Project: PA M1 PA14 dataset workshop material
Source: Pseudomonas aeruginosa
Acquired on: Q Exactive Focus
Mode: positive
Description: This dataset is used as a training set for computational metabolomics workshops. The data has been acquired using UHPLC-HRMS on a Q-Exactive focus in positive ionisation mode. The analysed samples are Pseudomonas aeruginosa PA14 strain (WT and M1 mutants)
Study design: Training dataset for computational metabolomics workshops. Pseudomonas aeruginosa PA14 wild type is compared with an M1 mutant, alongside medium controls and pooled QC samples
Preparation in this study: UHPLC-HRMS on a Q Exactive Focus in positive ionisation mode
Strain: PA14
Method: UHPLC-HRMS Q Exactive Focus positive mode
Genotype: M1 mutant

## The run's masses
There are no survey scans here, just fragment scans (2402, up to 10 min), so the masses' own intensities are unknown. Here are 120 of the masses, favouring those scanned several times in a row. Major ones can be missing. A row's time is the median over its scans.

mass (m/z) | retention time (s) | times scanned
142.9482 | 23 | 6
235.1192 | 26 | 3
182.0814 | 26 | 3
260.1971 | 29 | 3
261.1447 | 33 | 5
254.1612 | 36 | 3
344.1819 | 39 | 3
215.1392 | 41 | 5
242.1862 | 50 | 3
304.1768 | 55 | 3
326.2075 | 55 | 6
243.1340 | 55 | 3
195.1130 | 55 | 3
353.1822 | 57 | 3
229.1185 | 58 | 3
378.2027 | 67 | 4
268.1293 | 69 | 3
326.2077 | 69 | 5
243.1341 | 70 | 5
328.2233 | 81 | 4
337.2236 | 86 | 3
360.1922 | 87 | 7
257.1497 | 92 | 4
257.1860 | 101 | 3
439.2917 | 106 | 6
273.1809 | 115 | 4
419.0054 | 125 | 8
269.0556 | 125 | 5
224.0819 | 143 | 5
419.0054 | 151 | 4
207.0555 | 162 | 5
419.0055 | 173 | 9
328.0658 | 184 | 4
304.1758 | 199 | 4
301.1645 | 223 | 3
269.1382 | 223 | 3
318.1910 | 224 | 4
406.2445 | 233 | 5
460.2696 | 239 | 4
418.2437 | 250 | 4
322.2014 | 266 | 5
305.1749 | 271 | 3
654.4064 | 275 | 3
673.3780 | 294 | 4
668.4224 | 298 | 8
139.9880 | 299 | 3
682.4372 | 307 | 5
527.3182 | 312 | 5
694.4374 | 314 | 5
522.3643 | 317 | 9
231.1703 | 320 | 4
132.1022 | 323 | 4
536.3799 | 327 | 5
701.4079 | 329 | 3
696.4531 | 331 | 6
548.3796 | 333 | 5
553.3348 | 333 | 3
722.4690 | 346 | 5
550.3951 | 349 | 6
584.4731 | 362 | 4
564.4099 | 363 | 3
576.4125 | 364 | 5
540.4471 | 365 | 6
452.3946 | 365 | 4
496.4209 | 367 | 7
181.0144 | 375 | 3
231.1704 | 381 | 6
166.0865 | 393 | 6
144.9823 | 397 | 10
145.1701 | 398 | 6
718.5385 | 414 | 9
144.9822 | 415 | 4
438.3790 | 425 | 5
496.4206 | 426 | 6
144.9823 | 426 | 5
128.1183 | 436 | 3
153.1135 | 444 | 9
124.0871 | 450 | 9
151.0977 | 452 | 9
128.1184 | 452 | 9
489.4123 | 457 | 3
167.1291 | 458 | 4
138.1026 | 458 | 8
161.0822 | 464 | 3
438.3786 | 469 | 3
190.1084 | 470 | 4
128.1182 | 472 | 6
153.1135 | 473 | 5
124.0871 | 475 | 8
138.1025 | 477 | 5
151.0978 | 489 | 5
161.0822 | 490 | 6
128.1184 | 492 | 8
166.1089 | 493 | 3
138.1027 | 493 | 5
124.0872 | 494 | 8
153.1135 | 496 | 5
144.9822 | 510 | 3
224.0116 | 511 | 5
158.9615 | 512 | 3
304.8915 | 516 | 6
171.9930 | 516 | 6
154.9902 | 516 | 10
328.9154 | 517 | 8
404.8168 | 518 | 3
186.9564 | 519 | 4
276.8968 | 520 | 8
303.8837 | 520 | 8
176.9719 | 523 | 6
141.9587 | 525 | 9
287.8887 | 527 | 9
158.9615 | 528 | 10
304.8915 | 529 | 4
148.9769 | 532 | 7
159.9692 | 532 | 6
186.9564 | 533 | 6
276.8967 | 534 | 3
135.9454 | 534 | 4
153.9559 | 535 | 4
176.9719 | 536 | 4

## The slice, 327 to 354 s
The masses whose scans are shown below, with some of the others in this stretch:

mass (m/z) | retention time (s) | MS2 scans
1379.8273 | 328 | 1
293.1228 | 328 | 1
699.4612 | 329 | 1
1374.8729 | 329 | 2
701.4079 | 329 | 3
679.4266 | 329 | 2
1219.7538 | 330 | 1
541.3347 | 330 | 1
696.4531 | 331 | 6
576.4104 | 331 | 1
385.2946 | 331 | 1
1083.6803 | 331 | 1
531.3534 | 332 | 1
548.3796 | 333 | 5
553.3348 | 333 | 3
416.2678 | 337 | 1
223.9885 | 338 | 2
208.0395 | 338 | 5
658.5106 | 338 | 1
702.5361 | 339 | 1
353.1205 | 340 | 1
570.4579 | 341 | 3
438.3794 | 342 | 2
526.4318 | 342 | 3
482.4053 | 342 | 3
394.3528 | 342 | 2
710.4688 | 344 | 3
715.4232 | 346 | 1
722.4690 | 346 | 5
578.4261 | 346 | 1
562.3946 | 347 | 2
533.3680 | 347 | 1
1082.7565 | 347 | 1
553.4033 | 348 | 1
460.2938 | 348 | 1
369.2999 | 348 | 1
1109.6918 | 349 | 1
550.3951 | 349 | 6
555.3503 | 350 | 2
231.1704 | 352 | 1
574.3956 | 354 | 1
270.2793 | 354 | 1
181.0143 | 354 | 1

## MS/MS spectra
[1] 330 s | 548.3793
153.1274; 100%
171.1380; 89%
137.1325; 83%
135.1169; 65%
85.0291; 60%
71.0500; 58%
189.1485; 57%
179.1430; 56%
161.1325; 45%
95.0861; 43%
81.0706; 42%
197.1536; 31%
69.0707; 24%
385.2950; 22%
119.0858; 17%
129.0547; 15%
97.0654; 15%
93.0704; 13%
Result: Ion C28H54NO9+, likely [M+NH4]+ of C28H50O9; structure open. Confidence 1.00. Class: Fatty Acyls.
Peak assignments: 69.0707 = C5H9+; 71.0500 = C4H7O+; 81.0706 = C6H9+; 85.0291 = C4H5O2+; 93.0704 = C7H9+; 95.0861 = C7H11+; 97.0654 = C6H9O+; 119.0858 = C9H11+; 129.0547 = C6H9O3+; 135.1169 = C10H15+; 137.1325 = C10H17+; 153.1274 = C10H17O+; 161.1325 = C12H17+; 171.1380 = C10H19O2+; 179.1430 = C12H19O+; 189.1485 = C10H21O3+; 197.1536 = C12H21O2+; 385.2950 = C22H41O5+ loss of C6H13NO4
Ranked candidates for C28H50O9 [M+NH4]+: 29% CCCCCCC=CCC(CC(=O)OC(CCCCCCC)CC(=O)O)OC1OC(C)C(O)C(O)C1O; 4% CCCCCCC=CCC(CC(=O)O)OC(=O)CC(CCCCCCC)OC1OC(C)C(O)C(O)C1O (in silico); 67% not listed

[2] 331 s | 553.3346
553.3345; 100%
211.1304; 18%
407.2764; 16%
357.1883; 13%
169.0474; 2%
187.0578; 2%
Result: Elutes with scan 1, and together they fit one molecule, C28H50O9, as [M+NH4]+ there and [M+Na]+ here. So this ion is probably C28H50NaO9+.
Peak assignments: 169.0474 = C6H10NaO4+; 187.0578 = C6H12NaO5+; 211.1304 = C10H20NaO3+; 357.1883 = C16H30NaO7+ loss of C12H20O2; 407.2764 = C22H40NaO5+ loss of C6H10O4; 553.3345 = precursor
Ranked candidates for C28H50O9 [M+Na]+: 12% CCCCCCC=CCC(CC(=O)OC(CCCCCCC)CC(=O)O)OC1OC(C)C(O)C(O)C1O; 11% CCCCCCCC=CC(CC(=O)O)OC(=O)CC(CCCCCCC)OC1OC(C)C(O)C(O)C1O (in silico); 77% not listed

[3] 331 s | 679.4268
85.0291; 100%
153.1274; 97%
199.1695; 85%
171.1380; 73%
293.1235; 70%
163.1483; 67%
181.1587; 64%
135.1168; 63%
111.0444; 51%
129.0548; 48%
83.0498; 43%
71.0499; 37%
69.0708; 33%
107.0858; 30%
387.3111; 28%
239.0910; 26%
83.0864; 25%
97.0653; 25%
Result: [M+H]+ of C34H62O13; a weak lead is CCCCCCCCCC(CC(=O)OC(CCCCCCC)CC(=O)O)OC1OC(C)C(O)C(O)C1OC1OC(C)C(O)C(O)C1O or something close to it. Confidence 0.52. Class: Fatty Acyls.
Peak assignments: 69.0708 = C5H9+; 71.0499 = C4H7O+; 83.0498 = C5H7O+; 83.0864 = C6H11+; 85.0291 = C4H5O2+; 97.0653 = C6H9O+; 107.0858 = C8H11+; 111.0444 = C6H7O2+; 129.0548 = C6H9O3+; 135.1168 = C10H15+; 153.1274 = C10H17O+; 163.1483 = C12H19+; 171.1380 = C10H19O2+; 181.1587 = C12H21O+; 199.1695 = C12H23O2+; 239.0910 = C12H15O5+; 293.1235 = C12H21O8+; 387.3111 = C22H43O5+
Ranked candidates for C34H62O13 [M+H]+: 11% CCCCCCCCCC(CC(=O)OC(CCCCCCC)CC(=O)O)OC1OC(C)C(O)C(O)C1OC1OC(C)C(O)C(O)C1O; 4% CCCCCCCCCC(CC(=O)O)OC(=O)CC(CCCCCCC)OC1OC(C)C(O)C(O)C1OC1OC(C)C(O)C(O)C1O; 85% not listed

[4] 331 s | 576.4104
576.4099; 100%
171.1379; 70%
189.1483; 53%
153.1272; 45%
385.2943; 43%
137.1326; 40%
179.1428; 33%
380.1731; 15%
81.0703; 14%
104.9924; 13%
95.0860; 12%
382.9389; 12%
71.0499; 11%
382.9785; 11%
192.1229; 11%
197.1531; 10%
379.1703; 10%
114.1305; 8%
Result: Tentative composition C30H58NO9+. This spectrum alone may not be enough to confirm it. Confidence 0.62.
Peak assignments: 71.0499 = C4H7O+; 81.0703 = C6H9+; 95.0860 = C7H11+; 137.1326 = C10H17+; 153.1272 = C10H17O+; 171.1379 = C10H19O2+; 179.1428 = C12H19O+; 189.1483 = C10H21O3+; 192.1229 = C8H18NO4+; 197.1531 = C12H21O2+; 385.2943 = C22H41O5+ loss of C8H17NO4; 576.4099 = precursor
Ranked candidates for C30H54O9 [M+NH4]+: 36% Anapoe-X-114, CC(C)(C)CC(C)(C)c1ccc(OCCOCCOCCOCCOCCOCCOCCOCCO)cc1; 4% CCCCCCCCc1ccc(OCCOCCOCCOCCOCCOCCOCCOCCO)cc1; 60% not listed

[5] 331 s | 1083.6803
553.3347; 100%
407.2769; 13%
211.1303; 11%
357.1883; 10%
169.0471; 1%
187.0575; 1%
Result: Elutes with scan 1, and together they fit one molecule, C28H50O9, as [M+NH4]+ there and [2M+Na]+ here. That would make the ion C56H100NaO18+.

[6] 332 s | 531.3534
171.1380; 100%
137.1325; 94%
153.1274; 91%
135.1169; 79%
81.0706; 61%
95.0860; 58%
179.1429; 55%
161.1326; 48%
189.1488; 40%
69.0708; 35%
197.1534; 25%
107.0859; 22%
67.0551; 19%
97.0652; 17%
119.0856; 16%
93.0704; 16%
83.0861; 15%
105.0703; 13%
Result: Appears at about the same time as scan 1, and the two masses fit one molecule, C28H50O9, as [M+NH4]+ there and [M+H]+ here. So this ion is probably C28H51O9+.
Peak assignments: 67.0551 = C5H7+; 69.0708 = C5H9+; 81.0706 = C6H9+; 83.0861 = C6H11+; 93.0704 = C7H9+; 95.0860 = C7H11+; 97.0652 = C6H9O+; 105.0703 = C8H9+; 107.0859 = C8H11+; 119.0856 = C9H11+; 135.1169 = C10H15+; 137.1325 = C10H17+; 153.1274 = C10H17O+; 161.1326 = C12H17+; 171.1380 = C10H19O2+; 179.1429 = C12H19O+; 189.1488 = C10H21O3+; 197.1534 = C12H21O2+

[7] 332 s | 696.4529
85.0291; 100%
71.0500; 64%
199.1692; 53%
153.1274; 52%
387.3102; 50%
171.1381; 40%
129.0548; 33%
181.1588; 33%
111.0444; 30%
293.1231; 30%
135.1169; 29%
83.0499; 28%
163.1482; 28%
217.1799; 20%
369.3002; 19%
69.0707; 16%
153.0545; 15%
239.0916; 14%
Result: Appears at about the same time as scan 3, and the two masses fit one molecule, C34H62O13, as [M+H]+ there and [M+NH4]+ here. [M+NH4]+ of C34H62O13; a weak lead is CCCCCCCCCC(CC(=O)OC(CCCCCCC)CC(=O)O)OC1OC(C)C(O)C(O)C1OC1OC(C)C(O)C(O)C1O or something close to it. Confidence 0.52. Class: Fatty Acyls.
Peak assignments: 69.0707 = C5H9+; 71.0500 = C4H7O+; 83.0499 = C5H7O+; 85.0291 = C4H5O2+; 111.0444 = C6H7O2+; 129.0548 = C6H9O3+; 135.1169 = C10H15+; 153.0545 = C8H9O3+; 153.1274 = C10H17O+; 163.1482 = C12H19+; 171.1381 = C10H19O2+; 181.1588 = C12H21O+; 199.1692 = C12H23O2+; 217.1799 = C12H25O3+; 239.0916 = C12H15O5+; 293.1231 = C12H21O8+; 369.3002 = C22H41O4+; 387.3102 = C22H43O5+
Ranked candidates for C34H62O13 [M+NH4]+: 8% CCCCCCCCCC(CC(=O)OC(CCCCCCC)CC(=O)O)OC1OC(C)C(O)C(O)C1OC1OC(C)C(O)C(O)C1O; 5% CCCCCCCCCC(CC(=O)O)OC(=O)CC(CCCCCCC)OC1OC(C)C(O)C(O)C1OC1OC(C)C(O)C(O)C1O; 87% not listed

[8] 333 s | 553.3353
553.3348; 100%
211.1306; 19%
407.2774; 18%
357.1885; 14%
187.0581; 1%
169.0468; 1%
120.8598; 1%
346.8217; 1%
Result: Comes out with scan 1, and together they fit one molecule, C28H50O9, as [M+NH4]+ there and [M+Na]+ here. So this ion is probably C28H50NaO9+.
Peak assignments: 169.0468 = C6H10NaO4+; 187.0581 = C6H12NaO5+; 211.1306 = C10H20NaO3+; 357.1885 = C16H30NaO7+ loss of C12H20O2; 407.2774 = C22H40NaO5+ loss of C6H10O4; 553.3348 = precursor
Ranked candidates for C28H50O9 [M+Na]+: 12% CCCCCCC=CCC(CC(=O)OC(CCCCCCC)CC(=O)O)OC1OC(C)C(O)C(O)C1O; 11% CCCCCCCC=CC(CC(=O)O)OC(=O)CC(CCCCCCC)OC1OC(C)C(O)C(O)C1O (in silico); 77% not listed

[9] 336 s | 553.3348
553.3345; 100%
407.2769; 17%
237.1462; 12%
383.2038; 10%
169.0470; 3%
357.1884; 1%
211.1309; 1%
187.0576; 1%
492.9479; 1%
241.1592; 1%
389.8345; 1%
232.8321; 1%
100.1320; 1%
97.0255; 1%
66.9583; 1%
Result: Comes out with scan 1, and together they fit one molecule, C28H50O9, as [M+NH4]+ there and [M+Na]+ here. That would make the ion C28H50NaO9+.
Peak assignments: 169.0470 = C6H10NaO4+; 187.0576 = C6H12NaO5+; 211.1309 = C10H20NaO3+; 237.1462 = C12H22NaO3+; 241.1592 = C17H21O+; 357.1884 = C16H30NaO7+ loss of C12H20O2; 383.2038 = C18H32NaO7+ loss of C10H18O2; 407.2769 = C22H40NaO5+ loss of C6H10O4; 553.3345 = precursor

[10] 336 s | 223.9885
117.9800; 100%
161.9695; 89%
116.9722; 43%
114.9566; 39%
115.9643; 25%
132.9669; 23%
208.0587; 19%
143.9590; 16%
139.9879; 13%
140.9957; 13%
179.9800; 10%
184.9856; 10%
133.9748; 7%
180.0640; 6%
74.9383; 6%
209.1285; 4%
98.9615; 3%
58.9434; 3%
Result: Likely inorganic or metal-containing ion. Confidence 0.80.

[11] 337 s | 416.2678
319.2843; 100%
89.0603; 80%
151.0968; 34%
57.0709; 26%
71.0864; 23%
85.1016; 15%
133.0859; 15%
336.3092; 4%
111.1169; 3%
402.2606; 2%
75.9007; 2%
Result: [M+NH4]+ of C18H38O7S; a weak lead is 2-[2-(2-dodecoxyethoxy)ethoxy]ethyl hydrogen sulfate, CCCCCCCCCCCCOCCOCCOCCOS(=O)(=O)O or something close to it. Confidence 0.69. Class: Organic sulfuric acids and derivatives.
Peak assignments: 57.0709 = C4H9+; 71.0864 = C5H11+; 85.1016 = C6H13+; 89.0603 = C4H9O2+; 133.0859 = C6H13O3+; 151.0968 = C6H15O4+; 319.2843 = C18H39O4+ loss of H3NO3S

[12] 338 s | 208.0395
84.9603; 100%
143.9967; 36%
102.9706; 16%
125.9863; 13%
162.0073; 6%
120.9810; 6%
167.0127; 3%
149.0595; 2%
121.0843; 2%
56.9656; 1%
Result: Likely calcium adduct ion: CaC7H10N3O2+. Confidence 0.80.

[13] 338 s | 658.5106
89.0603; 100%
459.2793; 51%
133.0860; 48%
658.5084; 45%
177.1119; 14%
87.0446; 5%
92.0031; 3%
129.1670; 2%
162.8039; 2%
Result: Ion C33H72NO11+, likely [M+NH4]+ of C33H68O11; structure open. Confidence 0.78.
Peak assignments: 87.0446 = C4H7O2+; 89.0603 = C4H9O2+; 133.0860 = C6H13O3+; 177.1119 = C8H17O4+; 459.2793 = C20H43O11+ loss of C13H29N; 658.5084 = precursor
Ranked candidates for C33H68O11 [M+NH4]+: 23% C13-Alcohol-10-ethoxylate, CCCCCCCCCCCCCOCCOCCOCCOCCOCCOCCOCCOCCOCCOCCO; 20% CCCCCCCCCCCC(C)OCCOCCOCCOCCOCCOCCOCCOCCOCCOCCO; 5% CC(C)CCCCCCCCCCOCCOCCOCCOCCOCCOCCOCCOCCOCCOCCO; 52% not listed

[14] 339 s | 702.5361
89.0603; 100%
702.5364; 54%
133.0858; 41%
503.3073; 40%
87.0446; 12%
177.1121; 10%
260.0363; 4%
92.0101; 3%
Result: Tentative composition C35H76NO12+. Confidence 0.58.
Peak assignments: 87.0446 = C4H7O2+; 89.0603 = C4H9O2+; 133.0858 = C6H13O3+; 177.1121 = C8H17O4+; 503.3073 = C22H47O12+ loss of C13H29N; 702.5364 = precursor
Ranked candidates for C35H72O12 [M+NH4]+: 41% CCCCCCCCCCCCCOCCOCCOCCOCCOCCOCCOCCOCCOCCOCCOCCO; 59% not listed

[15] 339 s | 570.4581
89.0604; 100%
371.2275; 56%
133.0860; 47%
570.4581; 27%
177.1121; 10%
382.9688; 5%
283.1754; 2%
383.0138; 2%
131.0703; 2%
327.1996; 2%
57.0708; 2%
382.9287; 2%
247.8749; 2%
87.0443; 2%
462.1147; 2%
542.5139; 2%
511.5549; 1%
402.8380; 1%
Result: Ion C29H64NO9+, likely [M+NH4]+ of C29H60O9; structure open. Confidence 0.95. Class: Organooxygen compounds.
Peak assignments: 89.0604 = C4H9O2+; 133.0860 = C6H13O3+; 177.1121 = C8H17O4+; 371.2275 = C16H35O9+ loss of C13H29N; 570.4581 = precursor
Ranked candidates for C29H60O9 [M+NH4]+: 26% CCCCCCCCCCCC(C)OCCOCCOCCOCCOCCOCCOCCOCCO; 14% CCCCCCCCCCCCCOCCOCCOCCOCCOCCOCCOCCOCCO; 4% CCCCCCCCCCC(CC)OCCOCCOCCOCCOCCOCCOCCOCCO (in silico); 3% CCCCCCC(CCCCCC)OCCOCCOCCOCCOCCOCCOCCOCCO (in silico); 53% not listed

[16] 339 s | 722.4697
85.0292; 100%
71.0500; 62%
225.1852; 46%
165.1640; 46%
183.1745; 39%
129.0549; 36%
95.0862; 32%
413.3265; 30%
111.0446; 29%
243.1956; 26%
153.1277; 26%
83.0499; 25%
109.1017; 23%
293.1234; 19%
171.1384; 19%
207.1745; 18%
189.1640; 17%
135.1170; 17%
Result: Ion C36H68NO13+, likely [M+NH4]+ of C36H64O13; structure open. Confidence 1.00.
Peak assignments: 71.0500 = C4H7O+; 83.0499 = C5H7O+; 85.0292 = C4H5O2+; 95.0862 = C7H11+; 109.1017 = C8H13+; 111.0446 = C6H7O2+; 129.0549 = C6H9O3+; 135.1170 = C10H15+; 153.1277 = C10H17O+; 165.1640 = C12H21+; 171.1384 = C10H19O2+; 183.1745 = C12H23O+; 189.1640 = C14H21+; 207.1745 = C14H23O+; 225.1852 = C14H25O2+; 243.1956 = C14H27O3+; 293.1234 = C12H21O8+; 413.3265 = C24H45O5+

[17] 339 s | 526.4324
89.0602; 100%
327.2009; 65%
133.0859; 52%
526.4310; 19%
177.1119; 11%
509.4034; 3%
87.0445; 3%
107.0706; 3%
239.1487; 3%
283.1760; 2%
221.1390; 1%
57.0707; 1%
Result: Ion C27H60NO8+, likely [M+NH4]+ of C27H56O8; structure open. Confidence 0.99. Class: Organooxygen compounds.
Peak assignments: 327.2009 = C14H31O8+ loss of C13H29N; 526.4310 = precursor
Ranked candidates for C27H56O8 [M+NH4]+: 19% CCCCCCCCCCCCCOCCOCCOCCOCCOCCOCCOCCO; 10% CCCCCCCCCCCC(C)OCCOCCOCCOCCOCCOCCOCCO (in silico); 71% not listed

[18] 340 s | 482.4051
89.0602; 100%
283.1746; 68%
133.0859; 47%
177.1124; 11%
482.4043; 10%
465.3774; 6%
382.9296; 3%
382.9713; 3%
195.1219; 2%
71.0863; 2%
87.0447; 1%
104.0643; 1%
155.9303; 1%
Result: Ion C25H56NO7+, likely [M+NH4]+ of C25H52O7; structure open. Confidence 0.93. Class: Organooxygen compounds.
Ranked candidates for C25H52O7 [M+NH4]+: 28% CCCCCCCCCCCCCOCCOCCOCCOCCOCCOCCO; 6% CCCCCCCCCCCC(C)OCCOCCOCCOCCOCCOCCO (in silico); 66% not listed

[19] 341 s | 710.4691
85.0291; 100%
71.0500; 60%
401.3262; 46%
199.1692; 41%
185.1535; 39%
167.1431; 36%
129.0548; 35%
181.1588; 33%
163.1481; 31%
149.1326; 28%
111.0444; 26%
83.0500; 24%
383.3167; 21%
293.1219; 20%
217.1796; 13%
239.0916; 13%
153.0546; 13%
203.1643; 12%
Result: Ion C35H68NO13+, likely [M+NH4]+ of C35H64O13; structure open. Confidence 1.00.
Peak assignments: 71.0500 = C4H7O+; 83.0500 = C5H7O+; 85.0291 = C4H5O2+; 111.0444 = C6H7O2+; 129.0548 = C6H9O3+; 149.1326 = C11H17+; 153.0546 = C8H9O3+; 163.1481 = C12H19+; 167.1431 = C11H19O+; 181.1588 = C12H21O+; 185.1535 = C11H21O2+; 199.1692 = C12H23O2+; 203.1643 = C11H23O3+; 217.1796 = C12H25O3+; 239.0916 = C12H15O5+; 383.3167 = C23H43O4+; 401.3262 = C23H45O5+
Ranked candidates for C35H64O13 [M+NH4]+: 8% CCCCCCCCCC(CC(=O)O)OC(=O)CC(CCCCCCCC)OC1OC(C)C(O)C(O)C1OC1OC(C)C(O)C(O)C1O (in silico); 3% CCCCCCCCCC(CC(=O)OC(CCCCCCCC)CC(=O)O)OC1OC(C)C(O)C(O)C1OC1OC(C)C(O)C(O)C1O (in silico); 89% not listed

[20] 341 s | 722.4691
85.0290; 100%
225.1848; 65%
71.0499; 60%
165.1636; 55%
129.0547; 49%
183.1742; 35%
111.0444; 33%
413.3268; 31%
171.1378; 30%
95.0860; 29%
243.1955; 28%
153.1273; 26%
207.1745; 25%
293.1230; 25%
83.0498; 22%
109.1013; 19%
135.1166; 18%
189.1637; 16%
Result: Ion C36H68NO13+, likely [M+NH4]+ of C36H64O13; structure open. Confidence 1.00.
Peak assignments: 71.0499 = C4H7O+; 83.0498 = C5H7O+; 85.0290 = C4H5O2+; 95.0860 = C7H11+; 109.1013 = C8H13+; 111.0444 = C6H7O2+; 129.0547 = C6H9O3+; 135.1166 = C10H15+; 153.1273 = C10H17O+; 165.1636 = C12H21+; 171.1378 = C10H19O2+; 183.1742 = C12H23O+; 189.1637 = C14H21+; 207.1745 = C14H23O+; 225.1848 = C14H25O2+; 243.1955 = C14H27O3+; 293.1230 = C12H21O8+; 413.3268 = C24H45O5+

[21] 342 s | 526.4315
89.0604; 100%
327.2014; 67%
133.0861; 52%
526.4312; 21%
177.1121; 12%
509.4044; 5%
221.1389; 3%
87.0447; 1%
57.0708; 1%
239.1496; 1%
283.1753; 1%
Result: Ion C27H60NO8+, likely [M+NH4]+ of C27H56O8; structure open. Confidence 0.99. Class: Organooxygen compounds.
Peak assignments: 327.2014 = C14H31O8+ loss of C13H29N; 509.4044 = C27H57O8+ loss of NH3; 526.4312 = precursor
Ranked candidates for C27H56O8 [M+NH4]+: 19% CCCCCCCCCCCCCOCCOCCOCCOCCOCCOCCOCCO; 10% CCCCCCCCCCCC(C)OCCOCCOCCOCCOCCOCCOCCO (in silico); 71% not listed

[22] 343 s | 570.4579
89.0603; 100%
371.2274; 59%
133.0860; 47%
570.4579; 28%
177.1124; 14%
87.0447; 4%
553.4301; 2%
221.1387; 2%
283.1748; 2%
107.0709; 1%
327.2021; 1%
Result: Ion C29H64NO9+, likely [M+NH4]+ of C29H60O9; structure open. Confidence 0.96. Class: Organooxygen compounds.
Peak assignments: 87.0447 = C4H7O2+; 89.0603 = C4H9O2+; 133.0860 = C6H13O3+; 177.1124 = C8H17O4+; 371.2274 = C16H35O9+ loss of C13H29N; 570.4579 = precursor
Ranked candidates for C29H60O9 [M+NH4]+: 26% CCCCCCCCCCCC(C)OCCOCCOCCOCCOCCOCCOCCOCCO; 14% CCCCCCCCCCCCCOCCOCCOCCOCCOCCOCCOCCOCCO; 4% CCCCCCCCCCC(CC)OCCOCCOCCOCCOCCOCCOCCOCCO (in silico); 3% CCCCCCC(CCCCCC)OCCOCCOCCOCCOCCOCCOCCOCCO (in silico); 53% not listed

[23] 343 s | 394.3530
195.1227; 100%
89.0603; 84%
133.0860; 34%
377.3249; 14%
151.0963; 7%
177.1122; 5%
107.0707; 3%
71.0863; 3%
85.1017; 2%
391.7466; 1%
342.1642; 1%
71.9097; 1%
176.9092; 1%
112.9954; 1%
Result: Ion C21H48NO5+, likely [M+NH4]+ of C21H44O5; structure open. Confidence 0.98. Class: Organooxygen compounds.
Peak assignments: 151.0963 = C6H15O4+; 195.1227 = C8H19O5+ loss of C13H29N
Ranked candidates for C21H44O5 [M+NH4]+: 13% 2-[2-[2-(2-tridecoxyethoxy)ethoxy]ethoxy]ethanol, CCCCCCCCCCCCCOCCOCCOCCOCCO; 6% 2-[2-[2-(2-tridecan-7-yloxyethoxy)ethoxy]ethoxy]ethanol, CCCCCCC(CCCCCC)OCCOCCOCCOCCO; 4% CCCCCCCCCCCC(C)OCCOCCOCCOCCO (in silico); 77% not listed

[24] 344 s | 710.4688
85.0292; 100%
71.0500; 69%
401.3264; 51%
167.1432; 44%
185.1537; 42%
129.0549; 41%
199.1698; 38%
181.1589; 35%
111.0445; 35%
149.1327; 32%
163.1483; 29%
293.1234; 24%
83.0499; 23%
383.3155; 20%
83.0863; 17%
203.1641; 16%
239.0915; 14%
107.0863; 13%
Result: Ion C35H68NO13+, likely [M+NH4]+ of C35H64O13; structure open. Confidence 1.00.
Peak assignments: 71.0500 = C4H7O+; 83.0499 = C5H7O+; 83.0863 = C6H11+; 85.0292 = C4H5O2+; 107.0863 = C8H11+; 111.0445 = C6H7O2+; 129.0549 = C6H9O3+; 149.1327 = C11H17+; 163.1483 = C12H19+; 167.1432 = C11H19O+; 181.1589 = C12H21O+; 185.1537 = C11H21O2+; 199.1698 = C12H23O2+; 203.1641 = C11H23O3+; 239.0915 = C12H15O5+; 293.1234 = C12H21O8+; 383.3155 = C23H43O4+; 401.3264 = C23H45O5+
Ranked candidates for C35H64O13 [M+NH4]+: 8% CCCCCCCCCC(CC(=O)O)OC(=O)CC(CCCCCCCC)OC1OC(C)C(O)C(O)C1OC1OC(C)C(O)C(O)C1O (in silico); 3% CCCCCCCCCC(CC(=O)OC(CCCCCCCC)CC(=O)O)OC1OC(C)C(O)C(O)C1OC1OC(C)C(O)C(O)C1O (in silico); 89% not listed

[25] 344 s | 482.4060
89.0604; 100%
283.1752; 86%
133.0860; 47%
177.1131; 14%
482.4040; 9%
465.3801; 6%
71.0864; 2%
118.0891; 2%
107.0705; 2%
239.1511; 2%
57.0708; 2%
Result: Ion C25H56NO7+, likely [M+NH4]+ of C25H52O7; structure open. Confidence 0.93. Class: Organooxygen compounds.
Peak assignments: 283.1752 = C12H27O7+ loss of C13H29N; 465.3801 = C25H53O7+ loss of NH3; 482.4040 = precursor
Ranked candidates for C25H52O7 [M+NH4]+: 28% CCCCCCCCCCCCCOCCOCCOCCOCCOCCOCCO; 6% CCCCCCCCCCCC(C)OCCOCCOCCOCCOCCOCCO (in silico); 66% not listed

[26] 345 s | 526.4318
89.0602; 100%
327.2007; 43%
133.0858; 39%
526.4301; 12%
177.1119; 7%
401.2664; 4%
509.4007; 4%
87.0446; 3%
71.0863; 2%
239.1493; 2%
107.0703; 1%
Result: Ion C27H60NO8+, likely [M+NH4]+ of C27H56O8; structure open. Confidence 0.98. Class: Organooxygen compounds.
Ranked candidates for C27H56O8 [M+NH4]+: 19% CCCCCCCCCCCCCOCCOCCOCCOCCOCCOCCOCCO; 10% CCCCCCCCCCCC(C)OCCOCCOCCOCCOCCOCCOCCO (in silico); 71% not listed

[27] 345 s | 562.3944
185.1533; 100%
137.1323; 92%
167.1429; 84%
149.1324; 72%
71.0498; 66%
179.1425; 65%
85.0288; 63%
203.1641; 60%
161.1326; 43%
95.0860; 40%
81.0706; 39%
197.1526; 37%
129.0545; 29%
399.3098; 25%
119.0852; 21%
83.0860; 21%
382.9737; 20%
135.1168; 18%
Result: Ion C29H56NO9+, likely [M+NH4]+ of C29H52O9; structure open. Confidence 1.00.
Peak assignments: 71.0498 = C4H7O+; 81.0706 = C6H9+; 83.0860 = C6H11+; 85.0288 = C4H5O2+; 95.0860 = C7H11+; 119.0852 = C9H11+; 129.0545 = C6H9O3+; 135.1168 = C10H15+; 137.1323 = C10H17+; 149.1324 = C11H17+; 161.1326 = C12H17+; 167.1429 = C11H19O+; 179.1425 = C12H19O+; 185.1533 = C11H21O2+; 203.1641 = C11H23O3+

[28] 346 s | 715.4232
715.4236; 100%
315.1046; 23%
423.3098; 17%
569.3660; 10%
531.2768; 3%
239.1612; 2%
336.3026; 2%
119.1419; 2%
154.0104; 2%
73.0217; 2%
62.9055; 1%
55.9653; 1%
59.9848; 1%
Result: Comes out with scan 19, and the two masses fit one molecule, C35H64O13, as [M+NH4]+ there and [M+Na]+ here. That would make the ion C35H64NaO13+.
Peak assignments: 239.1612 = C12H24NaO3+; 315.1046 = C12H20NaO8+; 531.2768 = C24H44NaO11+ loss of C11H20O2; 569.3660 = C29H54NaO9+ loss of C6H10O4; 715.4236 = precursor

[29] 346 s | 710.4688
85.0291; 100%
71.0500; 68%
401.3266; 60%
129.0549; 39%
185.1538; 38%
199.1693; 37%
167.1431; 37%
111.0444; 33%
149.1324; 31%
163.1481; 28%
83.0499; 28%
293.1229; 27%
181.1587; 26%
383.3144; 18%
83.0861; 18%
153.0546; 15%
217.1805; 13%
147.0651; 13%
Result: Ion C35H68NO13+, likely [M+NH4]+ of C35H64O13; structure open. Confidence 1.00.
Peak assignments: 71.0500 = C4H7O+; 83.0499 = C5H7O+; 83.0861 = C6H11+; 85.0291 = C4H5O2+; 111.0444 = C6H7O2+; 129.0549 = C6H9O3+; 147.0651 = C6H11O4+; 149.1324 = C11H17+; 153.0546 = C8H9O3+; 163.1481 = C12H19+; 167.1431 = C11H19O+; 181.1587 = C12H21O+; 185.1538 = C11H21O2+; 199.1693 = C12H23O2+; 217.1805 = C12H25O3+; 293.1229 = C12H21O8+; 401.3266 = C23H45O5+
Ranked candidates for C35H64O13 [M+NH4]+: 8% CCCCCCCCCC(CC(=O)O)OC(=O)CC(CCCCCCCC)OC1OC(C)C(O)C(O)C1OC1OC(C)C(O)C(O)C1O (in silico); 3% CCCCCCCCCC(CC(=O)OC(CCCCCCCC)CC(=O)O)OC1OC(C)C(O)C(O)C1OC1OC(C)C(O)C(O)C1O (in silico); 89% not listed

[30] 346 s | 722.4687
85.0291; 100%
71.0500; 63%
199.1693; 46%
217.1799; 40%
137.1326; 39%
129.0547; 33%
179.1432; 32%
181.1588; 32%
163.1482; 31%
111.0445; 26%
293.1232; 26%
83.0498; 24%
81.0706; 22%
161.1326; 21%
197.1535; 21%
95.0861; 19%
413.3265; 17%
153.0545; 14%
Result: Ion C36H68NO13+, likely [M+NH4]+ of C36H64O13; structure open. Confidence 0.99.
Peak assignments: 71.0500 = C4H7O+; 81.0706 = C6H9+; 83.0498 = C5H7O+; 85.0291 = C4H5O2+; 95.0861 = C7H11+; 111.0445 = C6H7O2+; 129.0547 = C6H9O3+; 137.1326 = C10H17+; 153.0545 = C8H9O3+; 161.1326 = C12H17+; 163.1482 = C12H19+; 179.1432 = C12H19O+; 181.1588 = C12H21O+; 197.1535 = C12H21O2+; 199.1693 = C12H23O2+; 217.1799 = C12H25O3+; 293.1232 = C12H21O8+; 413.3265 = C24H45O5+

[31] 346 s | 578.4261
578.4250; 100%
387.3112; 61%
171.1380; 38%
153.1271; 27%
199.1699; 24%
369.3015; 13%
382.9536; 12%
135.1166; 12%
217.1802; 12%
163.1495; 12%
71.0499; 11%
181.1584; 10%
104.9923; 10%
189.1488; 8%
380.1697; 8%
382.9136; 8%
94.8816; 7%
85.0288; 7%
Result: Low-mass fragments fit 171.1380 C10H19O2+, 135.1166 C10H15+, 85.0288 C4H5O2+.

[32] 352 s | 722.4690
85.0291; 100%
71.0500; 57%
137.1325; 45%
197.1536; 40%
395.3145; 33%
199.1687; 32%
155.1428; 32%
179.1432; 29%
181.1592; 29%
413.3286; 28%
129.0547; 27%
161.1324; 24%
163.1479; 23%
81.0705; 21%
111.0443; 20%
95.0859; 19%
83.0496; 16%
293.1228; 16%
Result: Ion C36H68NO13+, likely [M+NH4]+ of C36H64O13; structure open. Confidence 0.97.
Peak assignments: 71.0500 = C4H7O+; 81.0705 = C6H9+; 83.0496 = C5H7O+; 85.0291 = C4H5O2+; 95.0859 = C7H11+; 111.0443 = C6H7O2+; 129.0547 = C6H9O3+; 137.1325 = C10H17+; 155.1428 = C10H19O+; 161.1324 = C12H17+; 163.1479 = C12H19+; 179.1432 = C12H19O+; 181.1592 = C12H21O+; 197.1536 = C12H21O2+; 199.1687 = C12H23O2+; 293.1228 = C12H21O8+

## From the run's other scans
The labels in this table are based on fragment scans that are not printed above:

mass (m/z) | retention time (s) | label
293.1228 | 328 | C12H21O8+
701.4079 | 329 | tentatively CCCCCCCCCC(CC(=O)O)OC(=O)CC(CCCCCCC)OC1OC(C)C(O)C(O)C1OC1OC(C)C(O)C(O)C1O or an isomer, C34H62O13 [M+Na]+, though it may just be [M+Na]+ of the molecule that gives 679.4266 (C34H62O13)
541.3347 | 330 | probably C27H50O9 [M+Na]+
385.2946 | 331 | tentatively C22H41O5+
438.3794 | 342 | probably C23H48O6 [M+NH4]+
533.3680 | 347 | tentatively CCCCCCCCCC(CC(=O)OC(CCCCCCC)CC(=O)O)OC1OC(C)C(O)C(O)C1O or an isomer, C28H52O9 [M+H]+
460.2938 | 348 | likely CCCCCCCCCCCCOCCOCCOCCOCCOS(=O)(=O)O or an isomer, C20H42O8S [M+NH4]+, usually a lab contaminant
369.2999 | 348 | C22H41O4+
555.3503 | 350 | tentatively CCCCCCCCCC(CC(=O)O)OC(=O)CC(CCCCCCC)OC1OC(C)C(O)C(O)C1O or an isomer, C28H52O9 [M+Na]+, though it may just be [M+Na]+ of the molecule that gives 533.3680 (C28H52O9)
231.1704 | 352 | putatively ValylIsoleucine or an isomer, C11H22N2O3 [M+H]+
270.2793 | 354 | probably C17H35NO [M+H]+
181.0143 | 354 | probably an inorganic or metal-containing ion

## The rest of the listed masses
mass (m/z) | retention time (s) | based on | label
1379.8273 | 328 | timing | probably [2M+Na]+ of the molecule that gives 679.4266 (C34H62O13)
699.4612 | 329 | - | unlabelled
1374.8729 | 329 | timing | probably [2M+NH4]+ of the molecule that gives 679.4266 (C34H62O13)
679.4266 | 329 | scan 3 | tentatively CCCCCCCCCC(CC(=O)OC(CCCCCCC)CC(=O)O)OC1OC(C)C(O)C(O)C1OC1OC(C)C(O)C(O)C1O or an isomer, C34H62O13 [M+H]+
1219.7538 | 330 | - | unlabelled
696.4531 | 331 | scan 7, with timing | probably [M+NH4]+ of the molecule that gives 679.4266 (C34H62O13)
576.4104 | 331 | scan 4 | tentatively C30H58NO9+
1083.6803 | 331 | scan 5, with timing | probably [2M+Na]+ of the molecule that gives 531.3534 (C28H50O9)
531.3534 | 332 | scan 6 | probably C28H50O9 [M+H]+
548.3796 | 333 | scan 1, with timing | probably [M+NH4]+ of the molecule that gives 531.3534 (C28H50O9)
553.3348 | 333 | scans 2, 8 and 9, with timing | probably [M+Na]+ of the molecule that gives 531.3534 (C28H50O9)
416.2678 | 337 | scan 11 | tentatively 2-[2-(2-dodecoxyethoxy)ethoxy]ethyl hydrogen sulfate or an isomer, C18H38O7S [M+NH4]+, usually a lab contaminant
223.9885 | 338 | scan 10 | probably an inorganic or metal-containing ion
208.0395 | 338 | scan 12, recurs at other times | probably a calcium adduct ion (perhaps background, or a peak's tail)
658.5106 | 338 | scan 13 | probably C33H68O11 [M+NH4]+
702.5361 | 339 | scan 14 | tentatively C35H76NO12+
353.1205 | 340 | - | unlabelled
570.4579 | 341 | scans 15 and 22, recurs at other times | probably C29H60O9 [M+NH4]+ (perhaps background, or a peak's tail)
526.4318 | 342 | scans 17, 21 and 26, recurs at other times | probably C27H56O8 [M+NH4]+ (perhaps background, or a peak's tail)
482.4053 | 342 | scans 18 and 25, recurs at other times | probably C25H52O7 [M+NH4]+ (perhaps background, or a peak's tail)
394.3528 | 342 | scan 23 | probably C21H44O5 [M+NH4]+
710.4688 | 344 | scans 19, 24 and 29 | probably C35H64O13 [M+NH4]+
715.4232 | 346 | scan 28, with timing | probably [M+Na]+ of the molecule that gives 710.4688 (C35H64O13)
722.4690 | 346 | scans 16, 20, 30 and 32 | probably C36H64O13 [M+NH4]+
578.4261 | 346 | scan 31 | unlabelled
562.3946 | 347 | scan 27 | probably C29H52O9 [M+NH4]+
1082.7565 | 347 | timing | probably [2M+NH4]+ of the molecule that gives 533.3680 (C28H52O9)
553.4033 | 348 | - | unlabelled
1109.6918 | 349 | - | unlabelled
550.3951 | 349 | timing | probably [M+NH4]+ of the molecule that gives 533.3680 (C28H52O9)
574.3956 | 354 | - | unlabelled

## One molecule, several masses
- At 329 s, 4 masses probably come from one molecule, tentatively CCCCCCCCCC(CC(=O)OC(CCCCCCC)CC(=O)O)OC1OC(C)C(O)C(O)C1OC1OC(C)C(O)C(O)C1O or an isomer (C34H62O13): 679.4266 [M+H]+, 696.4531 [M+NH4]+, 1379.8273 [2M+Na]+ and 1374.8729 [2M+NH4]+.
- At 332 s, 4 masses probably come from one molecule, C28H50O9: 531.3534 [M+H]+, 553.3348 [M+Na]+, 548.3796 [M+NH4]+ and 1083.6803 [2M+Na]+.
- At 344 s, 2 masses probably come from one molecule, C35H64O13: 710.4688 [M+NH4]+ and 715.4232 [M+Na]+.
- At 347 s, 3 masses probably come from one molecule, tentatively CCCCCCCCCC(CC(=O)OC(CCCCCCC)CC(=O)O)OC1OC(C)C(O)C(O)C1O or an isomer (C28H52O9): 533.3680 [M+H]+, 550.3951 [M+NH4]+ and 1082.7565 [2M+NH4]+.